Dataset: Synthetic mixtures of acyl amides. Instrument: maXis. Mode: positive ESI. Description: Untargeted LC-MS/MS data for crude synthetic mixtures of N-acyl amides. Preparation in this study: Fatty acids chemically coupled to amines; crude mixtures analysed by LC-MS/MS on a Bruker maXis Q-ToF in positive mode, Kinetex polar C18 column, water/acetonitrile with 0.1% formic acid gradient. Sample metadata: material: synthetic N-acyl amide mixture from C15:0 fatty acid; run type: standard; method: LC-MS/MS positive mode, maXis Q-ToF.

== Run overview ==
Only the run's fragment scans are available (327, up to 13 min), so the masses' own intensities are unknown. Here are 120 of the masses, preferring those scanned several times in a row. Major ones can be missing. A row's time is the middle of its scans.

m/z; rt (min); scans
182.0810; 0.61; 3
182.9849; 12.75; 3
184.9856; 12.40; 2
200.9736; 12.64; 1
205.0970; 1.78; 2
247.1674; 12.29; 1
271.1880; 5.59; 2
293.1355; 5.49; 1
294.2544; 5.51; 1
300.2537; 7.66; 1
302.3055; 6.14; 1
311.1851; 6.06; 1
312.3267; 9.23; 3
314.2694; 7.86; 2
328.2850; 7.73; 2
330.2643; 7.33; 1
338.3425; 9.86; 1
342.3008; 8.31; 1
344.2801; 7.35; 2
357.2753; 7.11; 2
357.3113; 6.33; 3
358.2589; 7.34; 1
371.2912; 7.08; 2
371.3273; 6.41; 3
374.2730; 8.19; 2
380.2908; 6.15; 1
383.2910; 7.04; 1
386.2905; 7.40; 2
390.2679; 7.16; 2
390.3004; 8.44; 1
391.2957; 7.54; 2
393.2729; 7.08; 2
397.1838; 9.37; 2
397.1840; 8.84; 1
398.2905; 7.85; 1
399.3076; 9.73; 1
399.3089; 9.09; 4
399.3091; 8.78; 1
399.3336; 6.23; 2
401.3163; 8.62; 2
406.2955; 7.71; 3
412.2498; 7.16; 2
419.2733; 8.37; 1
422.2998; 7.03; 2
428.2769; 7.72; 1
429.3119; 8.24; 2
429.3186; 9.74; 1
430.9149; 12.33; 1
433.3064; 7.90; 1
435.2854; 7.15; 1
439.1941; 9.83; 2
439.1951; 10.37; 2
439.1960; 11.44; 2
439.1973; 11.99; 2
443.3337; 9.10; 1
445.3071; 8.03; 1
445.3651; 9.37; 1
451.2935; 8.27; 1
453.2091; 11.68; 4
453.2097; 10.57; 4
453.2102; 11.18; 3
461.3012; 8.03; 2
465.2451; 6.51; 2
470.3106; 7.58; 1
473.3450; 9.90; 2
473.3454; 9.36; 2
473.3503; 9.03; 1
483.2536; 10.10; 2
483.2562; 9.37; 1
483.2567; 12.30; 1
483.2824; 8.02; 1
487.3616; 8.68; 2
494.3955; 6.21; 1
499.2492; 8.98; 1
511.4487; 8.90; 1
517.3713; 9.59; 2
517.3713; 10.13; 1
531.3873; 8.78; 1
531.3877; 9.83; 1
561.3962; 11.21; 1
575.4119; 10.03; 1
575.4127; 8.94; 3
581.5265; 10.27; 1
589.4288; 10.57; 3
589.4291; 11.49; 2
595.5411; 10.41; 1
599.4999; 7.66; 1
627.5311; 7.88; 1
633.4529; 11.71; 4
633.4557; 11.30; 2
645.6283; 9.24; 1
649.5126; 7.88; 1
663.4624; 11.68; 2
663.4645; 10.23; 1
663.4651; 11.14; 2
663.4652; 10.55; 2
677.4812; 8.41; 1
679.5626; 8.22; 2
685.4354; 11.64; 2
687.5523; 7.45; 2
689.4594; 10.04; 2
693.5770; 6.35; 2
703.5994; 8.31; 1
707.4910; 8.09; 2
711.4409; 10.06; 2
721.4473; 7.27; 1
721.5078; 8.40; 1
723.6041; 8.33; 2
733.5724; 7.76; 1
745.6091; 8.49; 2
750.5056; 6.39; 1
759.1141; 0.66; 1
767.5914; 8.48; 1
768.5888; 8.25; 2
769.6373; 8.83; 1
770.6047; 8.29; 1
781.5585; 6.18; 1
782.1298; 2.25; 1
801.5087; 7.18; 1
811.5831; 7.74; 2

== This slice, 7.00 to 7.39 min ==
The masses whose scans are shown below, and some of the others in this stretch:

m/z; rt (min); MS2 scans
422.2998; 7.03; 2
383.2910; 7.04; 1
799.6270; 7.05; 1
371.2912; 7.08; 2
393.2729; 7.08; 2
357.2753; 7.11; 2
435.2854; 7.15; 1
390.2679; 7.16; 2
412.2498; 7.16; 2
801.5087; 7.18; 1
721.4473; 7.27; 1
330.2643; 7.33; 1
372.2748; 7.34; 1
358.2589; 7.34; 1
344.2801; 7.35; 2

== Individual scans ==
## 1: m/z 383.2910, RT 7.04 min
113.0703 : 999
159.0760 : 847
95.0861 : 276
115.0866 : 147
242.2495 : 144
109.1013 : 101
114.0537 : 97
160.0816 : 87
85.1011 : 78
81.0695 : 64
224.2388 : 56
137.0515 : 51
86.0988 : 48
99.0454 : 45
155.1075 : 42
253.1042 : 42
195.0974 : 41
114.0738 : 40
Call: A weak lead: FA 16:1 amide of glutamine, C21H38N2O4, [M+H]+. A better scan would help confirm this.
Fragment ions: 159.0760: C6H11N2O3+; 115.0866: C5H11N2O+; 114.0537: C5H8NO2+; 113.0703: C5H9N2O+; 109.1013: C8H13+; 95.0861: C7H11+; 85.1011: C6H13+; 81.0695: C6H9+

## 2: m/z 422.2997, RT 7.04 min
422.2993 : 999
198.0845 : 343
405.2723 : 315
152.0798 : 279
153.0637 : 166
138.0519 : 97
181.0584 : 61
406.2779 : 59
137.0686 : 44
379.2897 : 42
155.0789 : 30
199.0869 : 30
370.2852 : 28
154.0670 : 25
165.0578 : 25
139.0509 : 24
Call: Likely formula C21H41N3O4 ([M+Na]+, ion C21H41N3NaO4+). Likely class: Carboxylic acids and derivatives.
Fragment ions: 422.2993: precursor; 405.2723: C21H38N2NaO4+; 198.0845: C6H13N3NaO3+; 181.0584: C6H10N2NaO3+; 155.0789: C5H12N2NaO2+; 153.0637: C5H10N2NaO2+; 152.0798: C5H11N3NaO+; 138.0519: C5H9NNaO2+; 137.0686: C5H10N2NaO+

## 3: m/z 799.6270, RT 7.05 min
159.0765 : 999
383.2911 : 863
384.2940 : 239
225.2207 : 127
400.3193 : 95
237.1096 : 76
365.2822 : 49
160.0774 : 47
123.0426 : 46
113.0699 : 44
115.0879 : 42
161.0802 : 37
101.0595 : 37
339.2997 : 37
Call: Likely formula C21H41N3O4 ([2M+H]+, ion C42H83N6O8+). This ion alone may not settle the call.
Fragment ions: 400.3193: C26H42NO2+; 383.2911: C22H35N6+; 365.2822: C26H37O+; 225.2207: C15H29O+; 159.0765: C6H11N2O3+; 113.0699: C5H9N2O+

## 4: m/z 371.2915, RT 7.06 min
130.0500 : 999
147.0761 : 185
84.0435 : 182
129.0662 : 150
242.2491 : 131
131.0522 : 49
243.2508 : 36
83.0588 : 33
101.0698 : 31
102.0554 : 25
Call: Likely formula C20H38N2O4 ([M+H]+, ion C20H39N2O4+).
Fragment ions: 147.0761: C5H11N2O3+; 130.0500: C5H8NO3+; 129.0662: C5H9N2O2+; 84.0435: C4H6NO+
Chance of each structure for C20H38N2O4 [M+H]+: 5-amino-5-oxo-2-(pentadecanoylamino)pentanoic acid, CCCCCCCCCCCCCCC(=O)NC(CCC(N)=O)C(=O)O (in silico): 0.09; something else: 0.91

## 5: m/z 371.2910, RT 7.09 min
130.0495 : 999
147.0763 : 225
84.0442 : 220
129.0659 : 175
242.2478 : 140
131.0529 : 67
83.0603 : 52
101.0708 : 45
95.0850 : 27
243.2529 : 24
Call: Likely formula C20H38N2O4 ([M+H]+, ion C20H39N2O4+).
Fragment ions: 242.2478: C15H32NO+; 147.0763: C5H11N2O3+; 130.0495: C5H8NO3+; 129.0659: C5H9N2O2+; 101.0708: C4H9N2O+; 84.0442: C4H6NO+; 83.0603: C4H7N2+
Chance of each structure for C20H38N2O4 [M+H]+: 5-amino-5-oxo-2-(pentadecanoylamino)pentanoic acid, CCCCCCCCCCCCCCC(=O)NC(CCC(N)=O)C(=O)O (in silico): 0.09; something else: 0.91

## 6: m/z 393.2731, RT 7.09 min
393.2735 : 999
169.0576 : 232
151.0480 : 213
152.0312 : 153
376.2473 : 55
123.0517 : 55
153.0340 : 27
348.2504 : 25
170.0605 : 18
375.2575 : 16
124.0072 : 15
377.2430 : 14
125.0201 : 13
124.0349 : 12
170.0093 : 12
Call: Comes out with scan 4, and the two masses fit one molecule, C20H38N2O4, as [M+H]+ there and [M+Na]+ here. That would make the ion C20H38N2NaO4+.
Fragment ions: 393.2735: precursor; 348.2504: C19H35NNaO3+; 169.0576: C5H10N2NaO3+; 152.0312: C5H7NNaO3+; 151.0480: C5H8N2NaO2+; 125.0201: C4H6NaO3+
Chance of each structure for C20H38N2O4 [M+Na]+: 5-amino-5-oxo-2-(pentadecanoylamino)pentanoic acid, CCCCCCCCCCCCCCC(=O)NC(CCC(N)=O)C(=O)O (in silico): 0.07; something else: 0.93

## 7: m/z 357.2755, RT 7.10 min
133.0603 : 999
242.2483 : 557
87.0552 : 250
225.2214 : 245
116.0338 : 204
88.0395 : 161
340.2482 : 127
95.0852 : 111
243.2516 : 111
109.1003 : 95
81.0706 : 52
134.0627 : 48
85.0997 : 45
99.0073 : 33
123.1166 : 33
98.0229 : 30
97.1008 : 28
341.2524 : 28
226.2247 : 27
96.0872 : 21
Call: Likely formula C19H36N2O4 ([M+H]+, ion C19H37N2O4+).
Fragment ions: 340.2482: C19H34NO4+; 225.2214: C15H29O+; 133.0603: C4H9N2O3+; 116.0338: C4H6NO3+; 109.1003: C8H13+; 95.0852: C7H11+; 88.0395: C3H6NO2+; 87.0552: C3H7N2O+; 81.0706: C6H9+

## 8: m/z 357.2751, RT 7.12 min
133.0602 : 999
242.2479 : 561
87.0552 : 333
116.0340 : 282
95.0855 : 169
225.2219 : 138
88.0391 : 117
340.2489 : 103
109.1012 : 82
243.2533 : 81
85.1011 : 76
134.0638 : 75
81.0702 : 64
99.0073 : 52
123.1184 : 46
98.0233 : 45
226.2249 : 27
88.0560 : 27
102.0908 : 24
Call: Likely formula C19H36N2O4 ([M+H]+, ion C19H37N2O4+).
Fragment ions: 242.2479: C15H32NO+; 133.0602: C4H9N2O3+; 116.0340: C4H6NO3+; 109.1012: C8H13+; 99.0073: C4H3O3+; 98.0233: C4H4NO2+; 95.0855: C7H11+; 88.0391: C3H6NO2+; 87.0552: C3H7N2O+; 85.1011: C6H13+; 81.0702: C6H9+

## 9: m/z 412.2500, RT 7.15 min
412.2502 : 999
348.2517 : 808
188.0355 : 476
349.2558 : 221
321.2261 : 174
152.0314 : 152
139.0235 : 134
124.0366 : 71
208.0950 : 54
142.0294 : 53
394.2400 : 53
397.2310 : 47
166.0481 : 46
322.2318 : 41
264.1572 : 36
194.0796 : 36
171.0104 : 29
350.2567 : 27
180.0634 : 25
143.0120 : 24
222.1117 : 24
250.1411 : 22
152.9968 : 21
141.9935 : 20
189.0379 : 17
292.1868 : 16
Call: Likely formula C20H39NO4S ([M+Na]+, ion C20H39NNaO4S+).

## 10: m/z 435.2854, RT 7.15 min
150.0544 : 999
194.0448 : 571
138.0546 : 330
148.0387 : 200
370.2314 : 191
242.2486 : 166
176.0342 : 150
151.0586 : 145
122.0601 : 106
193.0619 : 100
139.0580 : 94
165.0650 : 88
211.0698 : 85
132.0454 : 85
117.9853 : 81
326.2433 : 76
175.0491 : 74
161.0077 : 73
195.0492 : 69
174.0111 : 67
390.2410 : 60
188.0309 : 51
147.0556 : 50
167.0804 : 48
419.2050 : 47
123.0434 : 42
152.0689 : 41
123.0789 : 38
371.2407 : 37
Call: Best ion formula, uncertain: C24H39N2O5+.
Fragment ions: 211.0698: C9H11N2O4+; 194.0448: C9H8NO4+; 176.0342: C9H6NO3+; 175.0491: C9H7N2O2+; 167.0804: C8H11N2O2+; 165.0650: C8H9N2O2+; 150.0544: C8H8NO2+; 148.0387: C8H6NO2+; 147.0556: C8H7N2O+; 138.0546: C7H8NO2+; 122.0601: C7H8NO+

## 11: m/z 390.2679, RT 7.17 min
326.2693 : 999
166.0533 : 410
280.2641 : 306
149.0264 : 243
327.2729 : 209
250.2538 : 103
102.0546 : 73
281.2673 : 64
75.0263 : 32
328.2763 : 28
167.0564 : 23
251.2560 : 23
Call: Comes out with scan 9, and the two masses fit one molecule, C20H39NO4S, as [M+Na]+ there and [M+H]+ here. So this ion is probably C20H40NO4S+.

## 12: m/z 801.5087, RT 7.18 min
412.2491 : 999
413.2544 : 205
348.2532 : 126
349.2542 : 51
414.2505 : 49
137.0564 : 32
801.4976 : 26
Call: Elutes with scan 9, and together they fit one molecule, C20H39NO4S, as [M+Na]+ there and [2M+Na]+ here. That would make the ion C40H78N2NaO8S2+.
Fragment ions: 414.2505: C18H40NO7S+; 412.2491: C20H39NNaO4S+; 348.2532: C21H34NO3+

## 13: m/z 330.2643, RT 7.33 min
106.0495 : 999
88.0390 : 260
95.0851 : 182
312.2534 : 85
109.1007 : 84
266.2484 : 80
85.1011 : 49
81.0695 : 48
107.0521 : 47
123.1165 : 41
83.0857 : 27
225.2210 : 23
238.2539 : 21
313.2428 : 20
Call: Likely formula C18H35NO4 ([M+H]+, ion C18H36NO4+). Likely class: Carboxylic acids and derivatives.
Fragment ions: 312.2534: C18H34NO3+; 123.1165: C9H15+; 109.1007: C8H13+; 106.0495: C3H8NO3+; 95.0851: C7H11+; 88.0390: C3H6NO2+; 85.1011: C6H13+; 81.0695: C6H9+
Chance of each structure for C18H35NO4 [M+H]+: Ser-C15:0, CCCCCCCCCCCCCCC(=O)NC(CO)C(=O)O (in silico): 0.12; something else: 0.88

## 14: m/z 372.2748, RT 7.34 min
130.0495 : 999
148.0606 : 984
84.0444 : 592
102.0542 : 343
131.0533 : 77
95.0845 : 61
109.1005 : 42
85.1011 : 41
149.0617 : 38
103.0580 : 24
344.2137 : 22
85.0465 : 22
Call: Likely formula C20H37NO5 ([M+H]+, ion C20H38NO5+).
Fragment ions: 148.0606: C5H10NO4+; 130.0495: C5H8NO3+; 109.1005: C8H13+; 102.0542: C4H8NO2+; 95.0845: C7H11+; 85.1011: C6H13+; 84.0444: C4H6NO+
Chance of each structure for C20H37NO5 [M+H]+: 2-(pentadecanoylamino)pentanedioic acid, CCCCCCCCCCCCCCC(=O)NC(CCC(=O)O)C(=O)O (in silico): 0.10; something else: 0.90

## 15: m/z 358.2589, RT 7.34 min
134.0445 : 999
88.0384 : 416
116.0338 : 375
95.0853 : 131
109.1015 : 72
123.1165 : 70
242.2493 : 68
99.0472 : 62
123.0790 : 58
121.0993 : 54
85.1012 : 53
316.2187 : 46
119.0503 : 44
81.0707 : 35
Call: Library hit: CCCCCCCCCCCCCCC(=O)NC(CC(=O)O)C(=O)O; C19H35NO5; [M+H]+. Chain, branch and double-bond positions are not determined.
Fragment ions: 134.0445: C4H8NO4+; 123.1165: C9H15+; 116.0338: C4H6NO3+; 109.1015: C8H13+; 95.0853: C7H11+; 88.0384: C3H6NO2+; 85.1012: C6H13+

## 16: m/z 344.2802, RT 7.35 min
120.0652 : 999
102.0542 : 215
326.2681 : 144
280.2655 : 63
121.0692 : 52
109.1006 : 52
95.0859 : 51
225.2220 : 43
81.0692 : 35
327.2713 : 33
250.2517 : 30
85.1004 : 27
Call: The ion is C19H38NO4+. Likely class: Carboxylic acids and derivatives.
Fragment ions: 326.2681: C19H36NO3+; 120.0652: C4H10NO3+; 109.1006: C8H13+; 102.0542: C4H8NO2+; 95.0859: C7H11+

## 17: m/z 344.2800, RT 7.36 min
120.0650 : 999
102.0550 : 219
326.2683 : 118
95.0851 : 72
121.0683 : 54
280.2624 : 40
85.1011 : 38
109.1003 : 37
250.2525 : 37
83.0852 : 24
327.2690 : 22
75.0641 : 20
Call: The ion is C19H38NO4+.
Fragment ions: 326.2683: C19H36NO3+; 280.2624: C18H34NO+; 120.0650: C4H10NO3+; 102.0550: C4H8NO2+; 95.0851: C7H11+

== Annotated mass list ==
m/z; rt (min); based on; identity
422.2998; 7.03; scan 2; probably C21H41N3O4 [M+Na]+
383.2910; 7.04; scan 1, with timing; tentatively FA 16:1 amide of glutamine, C21H38N2O4 [M+H]+, though it may just be [M+H-NH3]+ of the molecule that gives 799.6270 (C21H41N3O4)
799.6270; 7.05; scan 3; probably C21H41N3O4 [2M+H]+
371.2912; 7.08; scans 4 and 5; probably C20H38N2O4 [M+H]+
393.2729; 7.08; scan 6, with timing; probably [M+Na]+ of the molecule that gives 371.2912 (C20H38N2O4)
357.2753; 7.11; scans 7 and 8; probably C19H36N2O4 [M+H]+
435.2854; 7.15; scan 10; tentatively C24H39N2O5+
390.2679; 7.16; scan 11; probably C20H39NO4S [M+H]+
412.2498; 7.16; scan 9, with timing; probably [M+Na]+ of the molecule that gives 390.2679 (C20H39NO4S)
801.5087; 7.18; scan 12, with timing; probably [2M+Na]+ of the molecule that gives 390.2679 (C20H39NO4S)
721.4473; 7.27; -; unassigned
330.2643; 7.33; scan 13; probably C18H35NO4 [M+H]+
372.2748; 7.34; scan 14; probably C20H37NO5 [M+H]+
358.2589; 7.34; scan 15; putatively CCCCCCCCCCCCCCC(=O)NC(CC(=O)O)C(=O)O or an isomer, C19H35NO5 [M+H]+
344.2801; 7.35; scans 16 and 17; C19H38NO4+

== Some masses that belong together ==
- At 7.08 min, 2 masses probably come from one molecule, C20H38N2O4: 371.2912 [M+H]+ and 393.2729 [M+Na]+.
- At 7.16 min, 3 masses probably come from one molecule, C20H39NO4S: 390.2679 [M+H]+, 412.2498 [M+Na]+ and 801.5087 [2M+Na]+.